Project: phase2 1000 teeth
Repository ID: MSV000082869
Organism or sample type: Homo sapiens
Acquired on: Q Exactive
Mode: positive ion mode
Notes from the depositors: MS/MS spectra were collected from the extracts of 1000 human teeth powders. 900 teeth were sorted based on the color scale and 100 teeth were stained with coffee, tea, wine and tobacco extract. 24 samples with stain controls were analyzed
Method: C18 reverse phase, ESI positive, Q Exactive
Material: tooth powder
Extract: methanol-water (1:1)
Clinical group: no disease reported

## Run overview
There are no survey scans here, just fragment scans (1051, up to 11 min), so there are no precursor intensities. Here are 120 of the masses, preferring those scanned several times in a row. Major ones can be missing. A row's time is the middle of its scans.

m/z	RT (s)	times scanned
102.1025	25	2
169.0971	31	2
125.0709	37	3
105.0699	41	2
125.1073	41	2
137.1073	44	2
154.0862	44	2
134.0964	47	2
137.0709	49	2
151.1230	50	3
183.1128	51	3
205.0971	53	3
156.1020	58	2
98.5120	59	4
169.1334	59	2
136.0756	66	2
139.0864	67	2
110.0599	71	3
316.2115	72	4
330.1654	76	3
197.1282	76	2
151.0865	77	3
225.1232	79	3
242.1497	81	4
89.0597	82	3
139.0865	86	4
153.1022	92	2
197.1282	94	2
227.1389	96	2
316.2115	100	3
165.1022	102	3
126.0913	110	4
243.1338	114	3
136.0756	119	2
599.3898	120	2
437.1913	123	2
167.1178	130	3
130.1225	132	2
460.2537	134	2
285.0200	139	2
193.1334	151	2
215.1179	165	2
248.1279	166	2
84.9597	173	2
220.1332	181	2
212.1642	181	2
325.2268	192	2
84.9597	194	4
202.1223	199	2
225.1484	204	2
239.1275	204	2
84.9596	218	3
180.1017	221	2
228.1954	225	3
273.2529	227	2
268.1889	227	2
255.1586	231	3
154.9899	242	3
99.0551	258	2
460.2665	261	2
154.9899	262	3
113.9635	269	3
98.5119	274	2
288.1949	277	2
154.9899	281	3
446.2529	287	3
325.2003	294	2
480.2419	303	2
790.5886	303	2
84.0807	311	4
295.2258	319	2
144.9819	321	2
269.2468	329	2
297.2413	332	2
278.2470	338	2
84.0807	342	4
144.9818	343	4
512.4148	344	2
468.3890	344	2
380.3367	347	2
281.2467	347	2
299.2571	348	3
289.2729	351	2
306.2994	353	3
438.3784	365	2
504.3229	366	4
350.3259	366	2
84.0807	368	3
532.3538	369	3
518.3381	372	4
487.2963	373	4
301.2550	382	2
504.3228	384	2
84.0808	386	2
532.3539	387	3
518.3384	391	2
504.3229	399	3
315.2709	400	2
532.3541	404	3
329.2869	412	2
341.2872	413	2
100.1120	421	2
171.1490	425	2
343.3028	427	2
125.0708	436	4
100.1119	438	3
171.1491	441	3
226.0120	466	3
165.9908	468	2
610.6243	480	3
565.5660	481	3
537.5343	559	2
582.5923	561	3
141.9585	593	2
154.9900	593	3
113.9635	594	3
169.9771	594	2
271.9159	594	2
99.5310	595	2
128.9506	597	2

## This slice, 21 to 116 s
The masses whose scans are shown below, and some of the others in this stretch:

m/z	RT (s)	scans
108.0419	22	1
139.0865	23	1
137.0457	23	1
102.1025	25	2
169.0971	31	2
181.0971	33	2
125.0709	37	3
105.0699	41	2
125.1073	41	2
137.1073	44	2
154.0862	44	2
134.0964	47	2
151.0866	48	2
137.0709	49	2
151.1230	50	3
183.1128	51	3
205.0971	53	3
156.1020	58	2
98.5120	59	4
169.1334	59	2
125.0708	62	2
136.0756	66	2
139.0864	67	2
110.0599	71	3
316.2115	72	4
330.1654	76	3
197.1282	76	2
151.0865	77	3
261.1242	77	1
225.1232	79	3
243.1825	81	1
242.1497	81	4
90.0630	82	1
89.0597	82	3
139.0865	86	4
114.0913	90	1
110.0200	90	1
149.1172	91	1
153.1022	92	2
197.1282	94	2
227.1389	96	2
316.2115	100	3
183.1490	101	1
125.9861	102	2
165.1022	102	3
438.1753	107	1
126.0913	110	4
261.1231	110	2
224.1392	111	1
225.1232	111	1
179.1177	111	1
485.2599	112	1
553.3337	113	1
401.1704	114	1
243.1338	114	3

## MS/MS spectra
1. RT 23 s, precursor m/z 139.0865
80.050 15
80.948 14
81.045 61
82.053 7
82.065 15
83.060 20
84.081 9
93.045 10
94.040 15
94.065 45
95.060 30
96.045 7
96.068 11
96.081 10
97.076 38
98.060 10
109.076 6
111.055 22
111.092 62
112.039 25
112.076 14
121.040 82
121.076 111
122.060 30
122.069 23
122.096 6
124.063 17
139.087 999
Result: Composition C7H11N2O+; not identified further.
Fragment ions:
139.087 C7H11N2O+ precursor
124.063 C6H8N2O+•
122.060 C7H8NO+ loss of NH3
121.076 C7H9N2+ loss of H2O
112.076 C6H10NO+ loss of HCN
111.092 C6H11N2+ loss of CO
111.055 C5H7N2O+ loss of C2H4
109.076 C6H9N2+ loss of CH2O
98.060 C5H8NO+ loss of C2H3N
97.076 C5H9N2+ loss of C2H2O
96.081 C6H10N+ loss of HNCO
96.045 C5H6NO+ loss of C2H5N
95.060 C5H7N2+ loss of C2H4O
94.065 C6H8N+ loss of CH3NO
93.045 C5H5N2+ loss of C2H6O
84.081 C5H10N+ loss of C2HNO
83.060 C4H7N2+ loss of C3H4O
82.065 C5H8N+ loss of C2H3NO
81.045 C4H5N2+ loss of C3H6O
80.050 C5H6N+ loss of C2H5NO

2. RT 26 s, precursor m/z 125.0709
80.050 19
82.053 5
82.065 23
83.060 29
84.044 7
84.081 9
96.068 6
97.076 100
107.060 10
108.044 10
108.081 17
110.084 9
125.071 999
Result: Composition C6H9N2O+; not identified further.
Fragment ions:
125.071 C6H9N2O+ precursor
108.044 C6H6NO+ loss of NH3
107.060 C6H7N2+ loss of H2O
97.076 C5H9N2+ loss of CO
84.044 C4H6NO+ loss of C2H3N
83.060 C4H7N2+ loss of C2H2O
82.065 C5H8N+ loss of HNCO
80.050 C5H6N+ loss of CH3NO

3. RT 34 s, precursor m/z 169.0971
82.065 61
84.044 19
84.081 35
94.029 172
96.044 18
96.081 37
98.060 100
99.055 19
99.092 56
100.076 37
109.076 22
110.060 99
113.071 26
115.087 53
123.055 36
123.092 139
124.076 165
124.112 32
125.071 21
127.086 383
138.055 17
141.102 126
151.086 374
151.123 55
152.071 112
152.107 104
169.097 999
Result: Composition C8H13N2O2+; not identified further.
Fragment ions:
169.097 C8H13N2O2+ precursor
152.071 C8H10NO2+ loss of NH3
151.086 C8H11N2O+ loss of H2O
141.102 C7H13N2O+ loss of CO
138.055 C7H8NO2+ loss of CH5N
127.086 C6H11N2O+ loss of C2H2O
125.071 C6H9N2O+ loss of C2H4O
124.076 C7H10NO+ loss of CH3NO
123.092 C7H11N2+ loss of CH2O2
123.055 C6H7N2O+ loss of C2H6O
115.087 C5H11N2O+ loss of C3H2O
113.071 C5H9N2O+ loss of C3H4O
110.060 C6H8NO+ loss of C2H5NO
109.076 C6H9N2+ loss of C2H4O2
100.076 C5H10NO+ loss of C3H3NO
99.092 C5H11N2+ loss of C3H2O2
99.055 C4H7N2O+ loss of C4H6O
98.060 C5H8NO+ loss of C3H5NO
96.081 C6H10N+ loss of C2H3NO2
96.044 C5H6NO+ loss of C3H7NO
94.029 C5H4NO+ loss of C3H9NO
84.081 C5H10N+ loss of C3H3NO2
84.044 C4H6NO+ loss of C4H7NO
82.065 C5H8N+ loss of C3H5NO2

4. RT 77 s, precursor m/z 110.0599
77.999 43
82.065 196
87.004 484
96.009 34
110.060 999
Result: Best ion formula, uncertain: C6H8NO+.

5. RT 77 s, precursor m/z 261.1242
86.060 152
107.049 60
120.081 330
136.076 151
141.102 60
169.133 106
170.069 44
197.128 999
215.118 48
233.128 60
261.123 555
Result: Ion C14H17N2O3+, likely [M+H]+ of C14H16N2O3; structure open.

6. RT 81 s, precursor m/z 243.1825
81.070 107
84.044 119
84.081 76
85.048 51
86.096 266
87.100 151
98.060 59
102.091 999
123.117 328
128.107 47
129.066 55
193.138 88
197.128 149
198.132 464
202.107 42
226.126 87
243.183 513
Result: Low-mass fragments fit 129.066 C5H9N2O2+, 123.117 C9H15+, 102.091 C5H12NO+, 98.060 C5H8NO+, 86.096 C5H12N+, 84.081 C5H10N+, 84.044 C4H6NO+, 81.070 C6H9+. Commonly read as 86.096 (leucine or isoleucine immonium), though other structures fit.

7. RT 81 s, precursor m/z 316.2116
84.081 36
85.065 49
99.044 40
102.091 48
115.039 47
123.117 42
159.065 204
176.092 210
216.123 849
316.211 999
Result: [M+H]+ of C16H29NO5; best candidate, uncertain: COC(=O)CCC(=O)OCCN1C(C)(C)CC(O)CC1(C)C.
Possible structures for C16H29NO5 [M+H]+ (probability):
0.66 COC(=O)CCC(=O)OCCN1C(C)(C)CC(O)CC1(C)C
0.06 C=C(CC(=O)OC)OOCCN1C(C)(C)CC(O)CC1(C)C
0.03 COC(=O)CCC(=O)OCCN1C(C)(C)CCC(O)C1(C)C
0.25 other
Fragment ions:
316.211 C16H30NO5+ precursor
216.123 C10H18NO4+
176.092 C7H14NO4+
159.065 C7H11O4+
123.117 C9H15+
115.039 C5H7O3+
102.091 C5H12NO+
99.044 C5H7O2+
85.065 C5H9O+
84.081 C5H10N+

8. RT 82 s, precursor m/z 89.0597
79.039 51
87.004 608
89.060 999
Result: Composition C4H9O2+; not identified further. A better scan would help confirm this.

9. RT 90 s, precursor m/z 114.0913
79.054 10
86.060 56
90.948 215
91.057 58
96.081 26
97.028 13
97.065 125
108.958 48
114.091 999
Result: Composition C6H12NO+; not identified further.

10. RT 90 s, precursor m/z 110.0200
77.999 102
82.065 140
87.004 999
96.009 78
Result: Reads as inorganic or metal-containing ion. A better scan would help confirm this.

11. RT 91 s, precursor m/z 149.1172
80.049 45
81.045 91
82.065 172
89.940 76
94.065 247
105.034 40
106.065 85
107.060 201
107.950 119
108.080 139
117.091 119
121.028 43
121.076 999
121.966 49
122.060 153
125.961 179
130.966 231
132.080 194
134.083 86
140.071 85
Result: Precursor loses CH4O to 117.091.

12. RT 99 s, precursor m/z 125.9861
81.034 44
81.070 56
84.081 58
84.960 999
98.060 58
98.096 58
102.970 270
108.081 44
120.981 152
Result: Likely calcium adduct ion: CaC3H4NO2+.

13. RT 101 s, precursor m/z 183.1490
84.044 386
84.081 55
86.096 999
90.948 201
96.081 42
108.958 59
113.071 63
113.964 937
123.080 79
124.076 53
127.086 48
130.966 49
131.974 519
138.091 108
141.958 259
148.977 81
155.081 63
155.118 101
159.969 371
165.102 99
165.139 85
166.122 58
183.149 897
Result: Ion C10H19N2O+, likely [M+H]+ of C10H18N2O; structure open.

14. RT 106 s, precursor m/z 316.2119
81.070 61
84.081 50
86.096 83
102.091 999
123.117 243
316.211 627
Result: Ion C16H30NO5+, likely [M+H]+ of C16H29NO5; structure open. Likely class: Fatty Acyls.
Possible structures for C16H29NO5 [M+H]+ (probability):
0.11 COC(=O)CCC(=O)OCCN1C(C)(C)CC(O)CC1(C)C
0.03 CC1(C)CC(OC(=O)CCCC(=O)O)CC(C)(C)N1CCO (in silico)
0.03 COC(=O)CCC(=O)OC1CC(C)(C)N(CCO)C(C)(C)C1 (in silico)
0.83 other
Fragment ions:
316.211 C16H30NO5+ precursor
123.117 C9H15+
102.091 C5H12NO+
86.096 C5H12N+
84.081 C5H10N+
81.070 C6H9+

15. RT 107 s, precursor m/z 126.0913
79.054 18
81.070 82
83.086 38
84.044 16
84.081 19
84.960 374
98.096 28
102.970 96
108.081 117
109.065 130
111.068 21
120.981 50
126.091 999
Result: Ion C7H12NO+, likely [M+H]+ of C7H11NO; structure open.

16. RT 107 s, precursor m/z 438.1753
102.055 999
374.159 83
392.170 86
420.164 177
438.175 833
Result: Best ion formula, uncertain: C21H28NO9+.
Fragment ions:
438.175 C21H28NO9+ precursor
420.164 C21H26NO8+ loss of H2O
392.170 C20H26NO7+ loss of CH2O2
374.159 C20H24NO6+ loss of CH2O2 + H2O
102.055 C4H8NO2+

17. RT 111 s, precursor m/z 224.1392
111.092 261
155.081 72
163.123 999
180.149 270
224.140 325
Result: Composition C11H18N3O2+; not identified further. A better scan would help confirm this.
Fragment ions:
224.140 C11H18N3O2+ precursor
180.149 C10H18N3+ loss of CO2
163.123 C10H15N2+ loss of CH3NO2
155.081 C7H11N2O2+ loss of C4H7N
111.092 C6H11N2+

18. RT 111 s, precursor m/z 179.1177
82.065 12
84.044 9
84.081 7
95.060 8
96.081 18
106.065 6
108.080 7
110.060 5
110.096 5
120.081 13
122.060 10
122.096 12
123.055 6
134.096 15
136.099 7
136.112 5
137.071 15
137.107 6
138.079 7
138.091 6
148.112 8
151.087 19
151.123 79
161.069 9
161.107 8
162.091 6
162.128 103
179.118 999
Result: Composition C10H15N2O+; not identified further.
Fragment ions:
179.118 C10H15N2O+ precursor
162.091 C10H12NO+ loss of NH3
161.107 C10H13N2+ loss of H2O
151.123 C9H15N2+ loss of CO
151.087 C8H11N2O+ loss of C2H4
138.091 C8H12NO+ loss of C2H3N
137.107 C8H13N2+ loss of C2H2O
137.071 C7H9N2O+ loss of C3H6
136.112 C9H14N+ loss of HNCO
134.096 C9H12N+ loss of CH3NO
123.055 C6H7N2O+ loss of C4H8
122.096 C8H12N+ loss of C2H3NO
122.060 C7H8NO+ loss of C3H7N
120.081 C8H10N+ loss of C2H5NO
110.096 C7H12N+ loss of C3H3NO
110.060 C6H8NO+ loss of C4H7N
108.080 C7H10N+ loss of C3H5NO
106.065 C7H8N+ loss of C3H7NO
96.081 C6H10N+ loss of C4H5NO
95.060 C5H7N2+ loss of C5H8O
84.081 C5H10N+ loss of C5H5NO
84.044 C4H6NO+ loss of C6H9N
82.065 C5H8N+ loss of C5H7NO

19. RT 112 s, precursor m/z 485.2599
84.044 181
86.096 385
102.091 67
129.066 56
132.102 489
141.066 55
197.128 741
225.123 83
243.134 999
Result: Best ion formula, uncertain: C22H37N4O8+. Likely class: Carboxylic acids and derivatives.
Fragment ions:
243.134 C11H19N2O4+
225.123 C11H17N2O3+
197.128 C10H17N2O2+
141.066 C6H9N2O2+
132.102 C6H14NO2+
129.066 C5H9N2O2+
102.091 C5H12NO+
86.096 C5H12N+
84.044 C4H6NO+

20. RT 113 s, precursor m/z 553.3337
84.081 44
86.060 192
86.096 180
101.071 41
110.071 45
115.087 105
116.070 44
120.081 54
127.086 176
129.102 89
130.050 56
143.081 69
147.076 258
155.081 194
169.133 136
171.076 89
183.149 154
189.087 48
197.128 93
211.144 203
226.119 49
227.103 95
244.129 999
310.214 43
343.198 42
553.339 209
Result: Tentatively CC(C)CC(N)C(=O)N1CCCC1C(=O)NC(C(=O)N1CCCC1C(=O)NC(CCC(N)=O)C(=O)O)C(C)C or a related isomer (C26H44N6O7, [M+H]+).
Possible structures for C26H44N6O7 [M+H]+ (probability):
0.26 CC(C)CC(N)C(=O)N1CCCC1C(=O)NC(C(=O)N1CCCC1C(=O)NC(CCC(N)=O)C(=O)O)C(C)C
0.04 CCC(C)C(N)C(=O)N1CCCC1C(=O)NC(C(=O)N1CCCC1C(=O)NC(CCC(N)=O)C(=O)O)C(C)C (in silico)
0.70 other
Fragment ions:
553.339 C26H45N6O7+ precursor
343.198 C15H27N4O5+
244.129 C10H18N3O4+
227.103 C10H15N2O4+
226.119 C10H16N3O3+
211.144 C11H19N2O2+
197.128 C10H17N2O2+
189.087 C7H13N2O4+
183.149 C10H19N2O+
171.076 C7H11N2O3+
169.133 C9H17N2O+
155.081 C7H11N2O2+
147.076 C5H11N2O3+
143.081 C6H11N2O2+
130.050 C5H8NO3+
129.102 C6H13N2O+
127.086 C6H11N2O+
120.081 C8H10N+
116.070 C5H10NO2+
115.087 C5H11N2O+
110.071 C5H8N3+
101.071 C4H9N2O+
86.096 C5H12N+
86.060 C4H8NO+
84.081 C5H10N+

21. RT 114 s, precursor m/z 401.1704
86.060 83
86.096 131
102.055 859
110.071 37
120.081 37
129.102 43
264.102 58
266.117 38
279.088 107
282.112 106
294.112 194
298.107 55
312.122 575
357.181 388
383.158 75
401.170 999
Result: Best ion formula, uncertain: C21H25N2O6+.
Fragment ions:
401.170 C21H25N2O6+ precursor
383.158 C21H23N2O5+ loss of H2O
357.181 C20H25N2O4+ loss of CO2
312.122 C18H18NO4+ loss of C3H7NO2
298.107 C17H16NO4+
294.112 C18H16NO3+
282.112 C17H16NO3+
279.088 C17H13NO3+•
266.117 C17H16NO2+
264.102 C17H14NO2+
129.102 C6H13N2O+
120.081 C8H10N+
102.055 C4H8NO2+
86.096 C5H12N+
86.060 C4H8NO+

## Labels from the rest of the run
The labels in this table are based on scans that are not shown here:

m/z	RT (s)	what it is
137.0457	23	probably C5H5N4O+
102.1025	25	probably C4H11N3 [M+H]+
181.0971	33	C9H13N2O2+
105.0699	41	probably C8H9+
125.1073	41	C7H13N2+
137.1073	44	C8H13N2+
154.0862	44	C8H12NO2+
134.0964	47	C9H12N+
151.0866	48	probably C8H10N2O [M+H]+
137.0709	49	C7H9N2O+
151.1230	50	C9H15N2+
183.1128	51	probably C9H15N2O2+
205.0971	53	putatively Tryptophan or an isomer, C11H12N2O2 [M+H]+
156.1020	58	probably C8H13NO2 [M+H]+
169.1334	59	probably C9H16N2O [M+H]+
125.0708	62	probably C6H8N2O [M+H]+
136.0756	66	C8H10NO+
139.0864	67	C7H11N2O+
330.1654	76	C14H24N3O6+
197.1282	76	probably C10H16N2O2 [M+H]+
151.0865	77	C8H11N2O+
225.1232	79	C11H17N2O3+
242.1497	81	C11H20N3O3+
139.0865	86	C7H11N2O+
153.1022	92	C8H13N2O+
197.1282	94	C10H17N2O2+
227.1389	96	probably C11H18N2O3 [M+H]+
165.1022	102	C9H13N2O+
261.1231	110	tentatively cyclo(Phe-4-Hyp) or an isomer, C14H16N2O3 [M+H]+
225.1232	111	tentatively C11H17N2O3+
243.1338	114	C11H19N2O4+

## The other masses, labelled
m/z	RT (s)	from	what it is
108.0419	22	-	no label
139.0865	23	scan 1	C7H11N2O+
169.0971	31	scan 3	C8H13N2O2+
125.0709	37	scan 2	C6H9N2O+
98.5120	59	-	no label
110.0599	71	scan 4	tentatively C6H8NO+
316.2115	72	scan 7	tentatively COC(=O)CCC(=O)OCCN1C(C)(C)CC(O)CC1(C)C, C16H29NO5 [M+H]+, usually a lab contaminant
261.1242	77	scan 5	probably C14H16N2O3 [M+H]+
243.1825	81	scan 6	no label
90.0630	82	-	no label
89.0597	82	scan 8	probably C4H9O2+
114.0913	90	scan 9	probably C6H12NO+
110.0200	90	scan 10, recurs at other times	probably an inorganic or metal-containing ion (perhaps background, or a peak's tail)
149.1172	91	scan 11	no label
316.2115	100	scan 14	probably C16H29NO5 [M+H]+
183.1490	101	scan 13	probably C10H18N2O [M+H]+
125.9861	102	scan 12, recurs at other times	probably a calcium adduct ion (perhaps background, or a peak's tail)
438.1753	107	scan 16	tentatively C21H28NO9+
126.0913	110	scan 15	probably C7H11NO [M+H]+
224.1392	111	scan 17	probably C11H18N3O2+
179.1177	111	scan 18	C10H15N2O+
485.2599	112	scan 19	tentatively C22H37N4O8+
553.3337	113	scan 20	tentatively CC(C)CC(N)C(=O)N1CCCC1C(=O)NC(C(=O)N1CCCC1C(=O)NC(CCC(N)=O)C(=O)O)C(C)C or an isomer, C26H44N6O7 [M+H]+
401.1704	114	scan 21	tentatively C21H25N2O6+